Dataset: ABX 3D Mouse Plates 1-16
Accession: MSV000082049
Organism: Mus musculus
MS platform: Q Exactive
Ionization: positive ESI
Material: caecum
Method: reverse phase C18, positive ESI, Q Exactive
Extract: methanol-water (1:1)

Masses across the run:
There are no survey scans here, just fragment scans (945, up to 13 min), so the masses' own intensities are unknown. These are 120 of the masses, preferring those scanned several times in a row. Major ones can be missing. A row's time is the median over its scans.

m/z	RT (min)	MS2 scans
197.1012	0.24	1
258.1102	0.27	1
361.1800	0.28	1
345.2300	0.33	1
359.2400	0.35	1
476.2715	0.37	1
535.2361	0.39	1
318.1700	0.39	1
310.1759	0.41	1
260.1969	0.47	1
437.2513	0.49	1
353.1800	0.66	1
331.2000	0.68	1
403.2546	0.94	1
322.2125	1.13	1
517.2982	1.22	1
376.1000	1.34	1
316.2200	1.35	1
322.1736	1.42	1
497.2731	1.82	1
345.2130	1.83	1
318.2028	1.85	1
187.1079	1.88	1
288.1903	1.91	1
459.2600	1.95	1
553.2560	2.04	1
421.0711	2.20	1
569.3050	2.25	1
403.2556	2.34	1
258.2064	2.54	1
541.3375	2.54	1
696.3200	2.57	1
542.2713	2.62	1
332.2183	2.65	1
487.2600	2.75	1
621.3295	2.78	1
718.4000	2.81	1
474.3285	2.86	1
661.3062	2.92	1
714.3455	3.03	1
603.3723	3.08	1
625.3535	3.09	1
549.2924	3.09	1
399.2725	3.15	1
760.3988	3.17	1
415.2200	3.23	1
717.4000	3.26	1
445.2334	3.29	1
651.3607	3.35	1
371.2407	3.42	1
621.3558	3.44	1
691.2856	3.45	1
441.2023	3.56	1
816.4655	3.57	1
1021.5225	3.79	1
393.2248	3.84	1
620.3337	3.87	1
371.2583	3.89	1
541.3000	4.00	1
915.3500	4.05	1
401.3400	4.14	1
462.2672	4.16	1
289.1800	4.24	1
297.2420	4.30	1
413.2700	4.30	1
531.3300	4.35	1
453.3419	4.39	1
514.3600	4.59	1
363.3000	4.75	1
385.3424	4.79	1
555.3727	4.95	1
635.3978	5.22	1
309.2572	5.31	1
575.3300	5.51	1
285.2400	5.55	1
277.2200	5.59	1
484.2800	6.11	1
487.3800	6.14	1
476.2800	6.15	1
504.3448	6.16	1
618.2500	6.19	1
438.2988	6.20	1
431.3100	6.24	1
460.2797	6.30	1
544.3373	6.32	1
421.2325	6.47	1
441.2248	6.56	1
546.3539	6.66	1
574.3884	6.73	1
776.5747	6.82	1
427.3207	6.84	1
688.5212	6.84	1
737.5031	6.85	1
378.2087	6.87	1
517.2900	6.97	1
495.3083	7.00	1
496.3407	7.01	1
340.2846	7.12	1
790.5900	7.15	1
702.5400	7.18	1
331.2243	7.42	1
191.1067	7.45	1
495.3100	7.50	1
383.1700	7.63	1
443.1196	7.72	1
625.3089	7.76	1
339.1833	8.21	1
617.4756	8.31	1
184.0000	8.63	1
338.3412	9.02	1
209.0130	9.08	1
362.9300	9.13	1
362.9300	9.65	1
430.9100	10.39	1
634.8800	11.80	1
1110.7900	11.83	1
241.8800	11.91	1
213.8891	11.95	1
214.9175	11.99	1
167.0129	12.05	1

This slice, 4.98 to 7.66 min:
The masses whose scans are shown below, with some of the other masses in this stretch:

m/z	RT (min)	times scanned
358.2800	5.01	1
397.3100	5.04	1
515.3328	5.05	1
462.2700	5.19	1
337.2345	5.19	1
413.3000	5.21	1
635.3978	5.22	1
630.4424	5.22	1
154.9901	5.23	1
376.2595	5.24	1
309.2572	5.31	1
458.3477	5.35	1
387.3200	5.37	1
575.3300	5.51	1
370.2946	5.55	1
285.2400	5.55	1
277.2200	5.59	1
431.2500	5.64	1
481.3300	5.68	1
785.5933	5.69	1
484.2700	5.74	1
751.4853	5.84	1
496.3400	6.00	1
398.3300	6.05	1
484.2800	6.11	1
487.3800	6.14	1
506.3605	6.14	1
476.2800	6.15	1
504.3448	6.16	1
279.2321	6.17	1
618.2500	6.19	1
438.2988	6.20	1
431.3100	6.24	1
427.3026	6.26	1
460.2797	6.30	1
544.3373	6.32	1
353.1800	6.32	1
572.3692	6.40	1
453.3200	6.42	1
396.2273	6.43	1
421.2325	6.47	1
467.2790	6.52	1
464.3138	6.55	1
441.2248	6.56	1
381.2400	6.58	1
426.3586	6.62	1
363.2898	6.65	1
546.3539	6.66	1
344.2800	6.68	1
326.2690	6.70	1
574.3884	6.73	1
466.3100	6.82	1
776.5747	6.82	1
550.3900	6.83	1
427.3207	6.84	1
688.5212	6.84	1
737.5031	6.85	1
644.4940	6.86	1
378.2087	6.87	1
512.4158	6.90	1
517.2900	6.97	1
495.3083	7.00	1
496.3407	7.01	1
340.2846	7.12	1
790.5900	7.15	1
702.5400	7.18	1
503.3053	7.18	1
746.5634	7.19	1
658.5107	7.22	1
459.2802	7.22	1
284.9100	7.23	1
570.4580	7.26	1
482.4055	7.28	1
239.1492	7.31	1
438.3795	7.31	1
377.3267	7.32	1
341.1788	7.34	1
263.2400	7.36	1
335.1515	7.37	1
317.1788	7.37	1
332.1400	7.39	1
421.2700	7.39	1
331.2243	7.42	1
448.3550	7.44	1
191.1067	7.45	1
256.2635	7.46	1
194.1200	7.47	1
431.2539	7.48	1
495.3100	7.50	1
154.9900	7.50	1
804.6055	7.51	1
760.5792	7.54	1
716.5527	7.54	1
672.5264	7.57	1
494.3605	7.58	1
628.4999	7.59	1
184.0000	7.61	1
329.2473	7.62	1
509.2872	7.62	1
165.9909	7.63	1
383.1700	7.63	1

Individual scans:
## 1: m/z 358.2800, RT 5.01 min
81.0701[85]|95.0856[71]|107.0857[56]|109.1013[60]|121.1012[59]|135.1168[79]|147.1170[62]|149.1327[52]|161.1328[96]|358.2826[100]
Low-mass fragments fit 149.1327 C11H17+, 147.1170 C11H15+, 135.1168 C10H15+, 121.1012 C9H13+, 109.1013 C8H13+, 107.0857 C8H11+, 95.0856 C7H11+, 81.0701 C6H9+. No confident formula. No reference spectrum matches.

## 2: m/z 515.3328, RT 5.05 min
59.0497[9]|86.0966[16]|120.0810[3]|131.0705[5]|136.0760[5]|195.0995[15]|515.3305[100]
Low-mass fragments fit 136.0760 C8H10NO+, 131.0705 C6H11O3+, 120.0810 C8H10N+, 86.0966 C5H12N+, 59.0497 C3H7O+. No confident formula. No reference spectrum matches.

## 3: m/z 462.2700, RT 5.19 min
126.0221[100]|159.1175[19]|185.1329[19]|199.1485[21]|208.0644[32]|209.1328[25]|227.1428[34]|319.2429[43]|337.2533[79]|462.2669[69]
Ion formula probably C26H40NO4S+.
Peak formulas, by exact mass: 126.0221 = C2H8NO3S+; 159.1175 = C12H15+; 185.1329 = C14H17+; 199.1485 = C15H19+; 208.0644 = C7H14NO4S+; 209.1328 = C16H17+; 227.1428 = C16H19O+; 319.2429 = C24H31+; 337.2533 = C24H33O+; 462.2669 = C26H40NO4S+ (precursor)

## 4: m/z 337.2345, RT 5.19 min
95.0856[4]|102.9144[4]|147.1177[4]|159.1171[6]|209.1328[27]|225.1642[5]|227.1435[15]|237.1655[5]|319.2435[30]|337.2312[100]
Low-mass fragments fit 95.0856 C7H11+. No confident formula. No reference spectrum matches.

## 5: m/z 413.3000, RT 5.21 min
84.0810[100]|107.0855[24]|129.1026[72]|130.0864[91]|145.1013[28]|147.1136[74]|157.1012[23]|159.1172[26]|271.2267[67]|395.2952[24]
Low-mass fragments fit 159.1172 C12H15+, 157.1012 C12H13+, 145.1013 C11H13+, 130.0864 C6H12NO2+, 129.1026 C6H13N2O+, 107.0855 C8H11+, 84.0810 C5H10N+. Candidate ion formulas, none certain: C22H41N2O5+, score 0.35. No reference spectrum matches.

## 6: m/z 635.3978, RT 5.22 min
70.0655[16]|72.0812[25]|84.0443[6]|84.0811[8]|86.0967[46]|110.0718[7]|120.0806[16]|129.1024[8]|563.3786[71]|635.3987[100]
Low-mass fragments fit 129.1024 C6H13N2O+, 120.0806 C8H10N+, 86.0967 C5H12N+, 84.0811 C5H10N+, 84.0443 C4H6NO+, 72.0812 C4H10N+, 70.0655 C4H8N+. No confident formula. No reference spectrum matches.

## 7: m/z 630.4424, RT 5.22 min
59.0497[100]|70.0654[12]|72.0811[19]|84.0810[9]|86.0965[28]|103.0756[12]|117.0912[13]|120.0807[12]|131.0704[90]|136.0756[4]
Ion formula probably C30H64NO12+.
Peak formulas, by exact mass: 59.0497 = C3H7O+; 103.0756 = C5H11O2+; 117.0912 = C6H13O2+; 131.0704 = C6H11O3+

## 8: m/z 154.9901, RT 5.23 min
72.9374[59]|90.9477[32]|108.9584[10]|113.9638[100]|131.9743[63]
Reads as inorganic or metal-containing ion.

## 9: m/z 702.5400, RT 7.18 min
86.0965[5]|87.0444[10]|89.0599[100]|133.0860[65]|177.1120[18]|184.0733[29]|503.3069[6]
C35H76NO12+; most likely C35H72O12 as [M+NH4]+. No structure assigned.
Peak formulas, by exact mass: 87.0444 = C4H7O2+; 89.0599 = C4H9O2+; 133.0860 = C6H13O3+; 177.1120 = C8H17O4+; 503.3069 = C22H47O12+
Possible structures for C35H72O12 [M+NH4]+ (probability): CCCCCCCCCCCCCOCCOCCOCCOCCOCCOCCOCCOCCOCCOCCOCCO: 0.46; CC(C)CCCCCCCCCCOCCOCCOCCOCCOCCOCCOCCOCCOCCOCCOCCO: 0.04; other: 0.50

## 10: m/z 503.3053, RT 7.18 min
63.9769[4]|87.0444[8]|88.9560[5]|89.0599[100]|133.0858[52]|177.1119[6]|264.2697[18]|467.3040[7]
Likely undecaethylene glycol, OCCOCCOCCOCCOCCOCCOCCOCCOCCOCCOCCO (C22H46O12, [M+H]+).
Peak formulas, by exact mass: 87.0444 = C4H7O2+; 89.0599 = C4H9O2+ from *CCOCCO; 133.0858 = C6H13O3+ from *CCOCCOCCO; 177.1119 = C8H17O4+ from *CCOCCOCCOCCO
Possible structures for C22H46O12 [M+H]+ (probability): undecaethylene glycol, OCCOCCOCCOCCOCCOCCOCCOCCOCCOCCOCCO: 0.70; other: 0.30

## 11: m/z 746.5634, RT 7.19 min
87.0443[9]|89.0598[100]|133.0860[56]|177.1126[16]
C37H80NO13+; most likely C37H76O13 as [M+NH4]+. No structure assigned. Class: Organooxygen compounds.
Peak formulas, by exact mass: 87.0443 = C4H7O2+; 89.0598 = C4H9O2+; 133.0860 = C6H13O3+; 177.1126 = C8H17O4+
Possible structures for C37H76O13 [M+NH4]+ (probability): CCCCCCCCCCCCCOCCOCCOCCOCCOCCOCCOCCOCCOCCOCCOCCOCCO: 0.46; CC(C)CCCCCCCCCCOCCOCCOCCOCCOCCOCCOCCOCCOCCOCCOCCOCCO: 0.04; other: 0.50

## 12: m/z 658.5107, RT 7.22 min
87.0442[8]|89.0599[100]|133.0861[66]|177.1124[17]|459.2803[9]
C33H72NO11+; most likely C33H68O11 as [M+NH4]+. No structure assigned.
Peak formulas, by exact mass: 87.0442 = C4H7O2+; 89.0599 = C4H9O2+; 133.0861 = C6H13O3+; 177.1124 = C8H17O4+; 459.2803 = C20H43O11+
Possible structures for C33H68O11 [M+NH4]+ (probability): C13-Alcohol-10-ethoxylate, CCCCCCCCCCCCCOCCOCCOCCOCCOCCOCCOCCOCCOCCOCCO: 0.23; CCCCCCCCCCCC(C)OCCOCCOCCOCCOCCOCCOCCOCCOCCOCCO: 0.20; CC(C)CCCCCCCCCCOCCOCCOCCOCCOCCOCCOCCOCCOCCOCCO: 0.05; other: 0.52

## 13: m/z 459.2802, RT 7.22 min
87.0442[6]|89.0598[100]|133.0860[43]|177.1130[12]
Tentatively decaethylene glycol, OCCOCCOCCOCCOCCOCCOCCOCCOCCOCCO (C20H42O11, [M+H]+). Class: Organooxygen compounds.
Peak formulas, by exact mass: 87.0442 = C4H7O2+; 89.0598 = C4H9O2+; 133.0860 = C6H13O3+; 177.1130 = C8H17O4+
Possible structures for C20H42O11 [M+H]+ (probability): decaethylene glycol, OCCOCCOCCOCCOCCOCCOCCOCCOCCOCCO: 0.56; other: 0.44

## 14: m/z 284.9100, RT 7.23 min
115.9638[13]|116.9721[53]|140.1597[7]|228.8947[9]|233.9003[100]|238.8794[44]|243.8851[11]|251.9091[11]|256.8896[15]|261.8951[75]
Reads as inorganic or metal-containing ion.

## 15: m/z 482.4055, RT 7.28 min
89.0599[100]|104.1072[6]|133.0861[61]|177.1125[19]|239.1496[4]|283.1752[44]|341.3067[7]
C25H56NO7+; most likely C25H52O7 as [M+NH4]+. No structure assigned.
Peak formulas, by exact mass: 239.1496 = C10H23O6+; 283.1752 = C12H27O7+
Possible structures for C25H52O7 [M+NH4]+ (probability): CCCCCCCCCCCCCOCCOCCOCCOCCOCCOCCO: 0.27; CCCCCCCCCCCC(C)OCCOCCOCCOCCOCCOCCO (in silico): 0.08; other: 0.65

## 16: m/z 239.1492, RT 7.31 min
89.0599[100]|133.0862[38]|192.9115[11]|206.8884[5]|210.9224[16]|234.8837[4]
Likely pentaethylene glycol, OCCOCCOCCOCCOCCO (C10H22O6, [M+H]+).
Peak formulas, by exact mass: 89.0599 = C4H9O2+ from *CCOCCO; 133.0862 = C6H13O3+ from *CCOCCOCCO
Possible structures for C10H22O6 [M+H]+ (probability): pentaethylene glycol, OCCOCCOCCOCCOCCO: 0.86; other: 0.14

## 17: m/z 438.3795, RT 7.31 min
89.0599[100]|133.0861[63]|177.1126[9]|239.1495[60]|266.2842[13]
C23H52NO6+; most likely C23H48O6 as [M+NH4]+. No structure assigned.
Peak formulas, by exact mass: 239.1495 = C10H23O6+
Possible structures for C23H48O6 [M+NH4]+ (probability): 2-[2-[2-[2-(2-tridecoxyethoxy)ethoxy]ethoxy]ethoxy]ethanol, CCCCCCCCCCCCCOCCOCCOCCOCCOCCO: 0.13; CCCCCCCCCCCC(C)OCCOCCOCCOCCOCCO (in silico): 0.08; CCCCCCCC(CCCCC)OCCOCCOCCOCCOCCO: 0.03; other: 0.76

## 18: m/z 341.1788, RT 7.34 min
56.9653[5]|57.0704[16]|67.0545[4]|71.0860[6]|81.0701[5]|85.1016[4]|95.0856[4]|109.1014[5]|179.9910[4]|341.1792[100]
Low-mass fragments fit 109.1014 C8H13+, 95.0856 C7H11+, 85.1016 C6H13+, 81.0701 C6H9+, 71.0860 C5H11+, 67.0545 C5H7+, 57.0704 C4H9+. No confident formula. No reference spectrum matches.

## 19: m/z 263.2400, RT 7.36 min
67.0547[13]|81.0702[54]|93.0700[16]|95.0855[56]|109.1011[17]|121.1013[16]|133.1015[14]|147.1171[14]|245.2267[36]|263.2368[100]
No confident formula. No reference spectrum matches.

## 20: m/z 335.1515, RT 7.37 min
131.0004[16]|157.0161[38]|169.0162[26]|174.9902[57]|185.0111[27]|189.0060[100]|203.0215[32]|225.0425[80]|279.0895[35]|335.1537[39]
Likely nickel adduct ion: NiC16H27N3O+.

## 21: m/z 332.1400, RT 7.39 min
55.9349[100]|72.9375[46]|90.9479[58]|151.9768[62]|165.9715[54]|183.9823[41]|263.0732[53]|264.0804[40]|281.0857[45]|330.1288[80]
Likely iron adduct ion: FeC14H27N3ONa+.

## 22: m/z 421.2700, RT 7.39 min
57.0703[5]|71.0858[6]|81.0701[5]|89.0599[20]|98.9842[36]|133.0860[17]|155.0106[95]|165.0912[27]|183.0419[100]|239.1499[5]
Ion formula probably C21H42O6P+.
Peak formulas, by exact mass: 57.0703 = C4H9+; 71.0858 = C5H11+; 81.0701 = C6H9+; 98.9842 = H4O4P+; 155.0106 = C3H8O5P+; 165.0912 = C10H13O2+; 183.0419 = C5H12O5P+

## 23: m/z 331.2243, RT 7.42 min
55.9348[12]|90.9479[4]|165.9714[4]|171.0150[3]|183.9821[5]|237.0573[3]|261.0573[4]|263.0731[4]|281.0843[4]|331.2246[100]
Ion formula probably C19H32NaO3+. This ion alone may not settle the call.

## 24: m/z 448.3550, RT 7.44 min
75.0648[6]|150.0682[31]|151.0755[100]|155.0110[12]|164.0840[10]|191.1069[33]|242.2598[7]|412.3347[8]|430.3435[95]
Mass differences fit H2O to 430.3435. Candidate ion formulas, none certain: C24H51NO4P+, score 0.50; C26H46N3O3+, score 0.16. The first would be C24H50NO4P as [M+H]+. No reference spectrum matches.

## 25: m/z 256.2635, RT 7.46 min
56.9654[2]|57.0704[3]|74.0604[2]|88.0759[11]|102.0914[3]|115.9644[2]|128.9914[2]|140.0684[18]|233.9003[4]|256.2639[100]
C16H34NO+; most likely C16H33NO as [M+H]+. No structure assigned.

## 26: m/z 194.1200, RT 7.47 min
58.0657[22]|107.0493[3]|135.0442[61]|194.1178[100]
C11H16NO2+; most likely C11H15NO2 as [M+H]+. No structure assigned.
Peak formulas, by exact mass: 58.0657 = C3H8N+; 107.0493 = C7H7O+; 135.0442 = C8H7O2+; 194.1178 = C11H16NO2+ (precursor)
Possible structures for C11H15NO2 [M+H]+ (probability): Butyl 4-aminobenzoate, CCCCOC(=O)c1ccc(N)cc1: 0.36; pentyl pyridine-4-carboxylate, CCCCCOC(=O)c1ccncc1: 0.04; other: 0.60

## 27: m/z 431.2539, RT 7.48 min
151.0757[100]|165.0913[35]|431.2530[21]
Ion formula probably C24H35N2O5+. A better scan would help confirm this.
Peak formulas, by exact mass: 151.0757 = C9H11O2+; 165.0913 = C10H13O2+; 431.2530 = C24H35N2O5+ (precursor)

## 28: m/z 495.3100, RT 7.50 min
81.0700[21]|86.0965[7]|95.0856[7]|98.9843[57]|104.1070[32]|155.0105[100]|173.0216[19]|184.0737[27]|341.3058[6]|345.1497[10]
Tentatively the lipid LPG O-18:2 (C24H47O8P, [M+H]+).
Peak formulas, by exact mass: 81.0700 = C6H9+; 95.0856 = C7H11+; 98.9843 = H4O4P+; 155.0105 = C3H8O5P+; 173.0216 = C3H10O6P+; 341.3058 = C21H41O3+

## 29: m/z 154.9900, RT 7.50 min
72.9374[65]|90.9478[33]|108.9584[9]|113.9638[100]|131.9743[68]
Reads as inorganic or metal-containing ion.

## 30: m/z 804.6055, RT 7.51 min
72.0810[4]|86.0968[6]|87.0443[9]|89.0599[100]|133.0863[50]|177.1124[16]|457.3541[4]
Low-mass fragments fit 133.0863 C6H13O3+, 89.0599 C4H9O2+, 87.0443 C4H7O2+, 86.0968 C5H12N+. No confident formula. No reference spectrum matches.

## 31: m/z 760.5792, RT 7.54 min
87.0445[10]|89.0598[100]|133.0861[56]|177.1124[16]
Tentatively CCCCCCCCCCCCCCOCCOCCOCCOCCOCCOCCOCCOCCOCCOCCOCCOCCO or a related isomer (C38H78O13, [M+NH4]+). Class: Organooxygen compounds.
Peak formulas, by exact mass: 87.0445 = C4H7O2+; 89.0598 = C4H9O2+; 133.0861 = C6H13O3+; 177.1124 = C8H17O4+

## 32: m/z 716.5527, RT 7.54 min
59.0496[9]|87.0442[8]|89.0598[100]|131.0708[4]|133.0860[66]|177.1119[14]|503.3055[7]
C36H78NO12+; most likely C36H74O12 as [M+NH4]+. No structure assigned.
Peak formulas, by exact mass: 59.0496 = C3H7O+; 87.0442 = C4H7O2+; 89.0598 = C4H9O2+; 131.0708 = C6H11O3+; 133.0860 = C6H13O3+; 177.1119 = C8H17O4+; 503.3055 = C22H47O12+
Possible structures for C36H74O12 [M+NH4]+ (probability): CCCCCCCCCCCCCCOCCOCCOCCOCCOCCOCCOCCOCCOCCOCCOCCO: 0.46; other: 0.54

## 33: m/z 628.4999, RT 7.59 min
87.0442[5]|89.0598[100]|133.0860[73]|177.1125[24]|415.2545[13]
Tentatively CCCCCCCCCCCCCCOCCOCCOCCOCCOCCOCCOCCOCCOCCO or a related isomer (C32H66O10, [M+NH4]+).
Peak formulas, by exact mass: 87.0442 = C4H7O2+; 89.0598 = C4H9O2+; 133.0860 = C6H13O3+; 177.1125 = C8H17O4+; 415.2545 = C18H39O10+

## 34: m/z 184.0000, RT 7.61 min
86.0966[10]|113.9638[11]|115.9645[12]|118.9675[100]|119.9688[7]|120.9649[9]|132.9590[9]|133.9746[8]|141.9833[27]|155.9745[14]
Reads as inorganic or metal-containing ion.

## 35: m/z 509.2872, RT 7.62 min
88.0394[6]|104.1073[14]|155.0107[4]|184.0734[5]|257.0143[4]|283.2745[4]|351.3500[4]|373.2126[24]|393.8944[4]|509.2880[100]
Ion formula probably C24H46O9P+. This ion alone may not settle the call.

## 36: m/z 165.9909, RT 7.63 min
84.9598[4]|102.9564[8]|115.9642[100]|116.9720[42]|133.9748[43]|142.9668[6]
Reads as inorganic or metal-containing ion.

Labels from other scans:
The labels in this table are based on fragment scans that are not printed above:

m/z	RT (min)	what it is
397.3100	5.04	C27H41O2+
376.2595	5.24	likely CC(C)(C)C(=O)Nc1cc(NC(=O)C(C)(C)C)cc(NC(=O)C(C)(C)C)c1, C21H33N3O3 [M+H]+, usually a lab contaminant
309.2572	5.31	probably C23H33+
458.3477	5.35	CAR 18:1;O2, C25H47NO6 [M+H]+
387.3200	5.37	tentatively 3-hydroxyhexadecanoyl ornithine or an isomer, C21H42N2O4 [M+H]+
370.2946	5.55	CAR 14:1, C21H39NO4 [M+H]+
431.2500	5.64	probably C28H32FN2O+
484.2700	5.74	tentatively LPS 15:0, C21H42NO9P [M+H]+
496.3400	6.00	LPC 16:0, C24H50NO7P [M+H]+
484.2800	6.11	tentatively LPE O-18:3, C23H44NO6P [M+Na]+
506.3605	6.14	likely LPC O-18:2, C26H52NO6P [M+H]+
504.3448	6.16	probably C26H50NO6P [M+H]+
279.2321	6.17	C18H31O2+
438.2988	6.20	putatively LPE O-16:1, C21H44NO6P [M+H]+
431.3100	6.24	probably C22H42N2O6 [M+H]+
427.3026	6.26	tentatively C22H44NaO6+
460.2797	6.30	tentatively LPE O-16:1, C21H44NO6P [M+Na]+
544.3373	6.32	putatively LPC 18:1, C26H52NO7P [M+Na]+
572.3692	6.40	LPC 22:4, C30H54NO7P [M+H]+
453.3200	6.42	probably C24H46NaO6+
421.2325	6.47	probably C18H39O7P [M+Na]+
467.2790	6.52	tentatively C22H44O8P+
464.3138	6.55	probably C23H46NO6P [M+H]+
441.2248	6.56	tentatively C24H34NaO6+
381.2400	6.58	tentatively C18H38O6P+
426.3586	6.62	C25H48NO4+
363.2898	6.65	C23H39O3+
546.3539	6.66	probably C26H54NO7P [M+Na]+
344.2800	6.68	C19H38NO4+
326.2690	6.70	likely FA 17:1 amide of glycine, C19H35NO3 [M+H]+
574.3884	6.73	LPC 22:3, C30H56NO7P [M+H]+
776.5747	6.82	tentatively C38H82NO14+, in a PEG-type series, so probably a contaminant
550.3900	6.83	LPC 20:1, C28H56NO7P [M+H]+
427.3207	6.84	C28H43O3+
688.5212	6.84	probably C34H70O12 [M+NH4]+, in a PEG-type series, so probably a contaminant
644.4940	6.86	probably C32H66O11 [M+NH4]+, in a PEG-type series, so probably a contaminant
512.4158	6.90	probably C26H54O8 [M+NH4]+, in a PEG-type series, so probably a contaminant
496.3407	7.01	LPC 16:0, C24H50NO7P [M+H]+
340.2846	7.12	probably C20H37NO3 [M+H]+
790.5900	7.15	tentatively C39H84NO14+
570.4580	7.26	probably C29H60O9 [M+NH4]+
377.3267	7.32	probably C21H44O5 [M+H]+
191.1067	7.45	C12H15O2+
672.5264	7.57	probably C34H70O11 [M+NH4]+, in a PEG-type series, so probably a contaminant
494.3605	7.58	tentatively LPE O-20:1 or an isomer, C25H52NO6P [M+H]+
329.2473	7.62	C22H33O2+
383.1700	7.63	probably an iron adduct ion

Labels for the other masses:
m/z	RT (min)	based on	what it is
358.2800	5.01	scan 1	unlabelled
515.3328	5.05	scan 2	unlabelled
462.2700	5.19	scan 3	tentatively C26H40NO4S+
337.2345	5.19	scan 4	unlabelled
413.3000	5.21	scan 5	unlabelled
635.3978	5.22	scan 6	unlabelled
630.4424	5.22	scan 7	tentatively C30H64NO12+
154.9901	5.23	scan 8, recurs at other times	probably an inorganic or metal-containing ion (perhaps background, or a peak's tail)
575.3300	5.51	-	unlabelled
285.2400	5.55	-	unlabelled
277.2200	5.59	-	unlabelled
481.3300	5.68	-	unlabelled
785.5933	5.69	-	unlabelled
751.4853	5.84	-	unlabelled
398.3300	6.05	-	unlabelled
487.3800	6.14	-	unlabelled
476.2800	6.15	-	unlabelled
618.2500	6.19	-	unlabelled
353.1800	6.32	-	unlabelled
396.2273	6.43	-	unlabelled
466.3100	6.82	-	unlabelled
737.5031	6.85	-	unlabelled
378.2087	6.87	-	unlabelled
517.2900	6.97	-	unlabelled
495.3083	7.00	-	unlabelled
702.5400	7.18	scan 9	probably C35H72O12 [M+NH4]+
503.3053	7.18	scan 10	likely undecaethylene glycol, C22H46O12 [M+H]+, usually a lab contaminant
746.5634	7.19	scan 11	probably C37H76O13 [M+NH4]+
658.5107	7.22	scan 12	probably C33H68O11 [M+NH4]+
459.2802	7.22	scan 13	tentatively decaethylene glycol, C20H42O11 [M+H]+, usually a lab contaminant
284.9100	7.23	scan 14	probably an inorganic or metal-containing ion
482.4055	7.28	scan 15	probably C25H52O7 [M+NH4]+
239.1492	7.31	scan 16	likely pentaethylene glycol, C10H22O6 [M+H]+, usually a lab contaminant
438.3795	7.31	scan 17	probably C23H48O6 [M+NH4]+
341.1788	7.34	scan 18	unlabelled
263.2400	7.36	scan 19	unlabelled
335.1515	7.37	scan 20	probably a nickel adduct ion
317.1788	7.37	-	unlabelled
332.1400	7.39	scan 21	probably an iron adduct ion
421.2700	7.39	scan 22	tentatively C21H42O6P+
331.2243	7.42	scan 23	tentatively C19H32NaO3+
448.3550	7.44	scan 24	unlabelled
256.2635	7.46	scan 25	probably C16H33NO [M+H]+
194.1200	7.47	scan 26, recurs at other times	probably C11H15NO2 [M+H]+ (perhaps background, or a peak's tail)
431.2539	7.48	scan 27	tentatively C24H35N2O5+
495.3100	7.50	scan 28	tentatively LPG O-18:2, C24H47O8P [M+H]+
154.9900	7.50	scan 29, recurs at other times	probably an inorganic or metal-containing ion (perhaps background, or a peak's tail)
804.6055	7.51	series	probably a PEG-type polymer or detergent, in a series with steps of C2H4O
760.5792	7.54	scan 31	tentatively CCCCCCCCCCCCCCOCCOCCOCCOCCOCCOCCOCCOCCOCCOCCOCCOCCO or an isomer, C38H78O13 [M+NH4]+, usually a lab contaminant
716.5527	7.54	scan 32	probably C36H74O12 [M+NH4]+, in a PEG-type series, so probably a contaminant
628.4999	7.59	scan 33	tentatively CCCCCCCCCCCCCCOCCOCCOCCOCCOCCOCCOCCOCCOCCO or an isomer, C32H66O10 [M+NH4]+, usually a lab contaminant
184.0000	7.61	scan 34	probably an inorganic or metal-containing ion
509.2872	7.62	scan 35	tentatively C24H46O9P+
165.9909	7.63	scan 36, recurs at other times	probably an inorganic or metal-containing ion (perhaps background, or a peak's tail)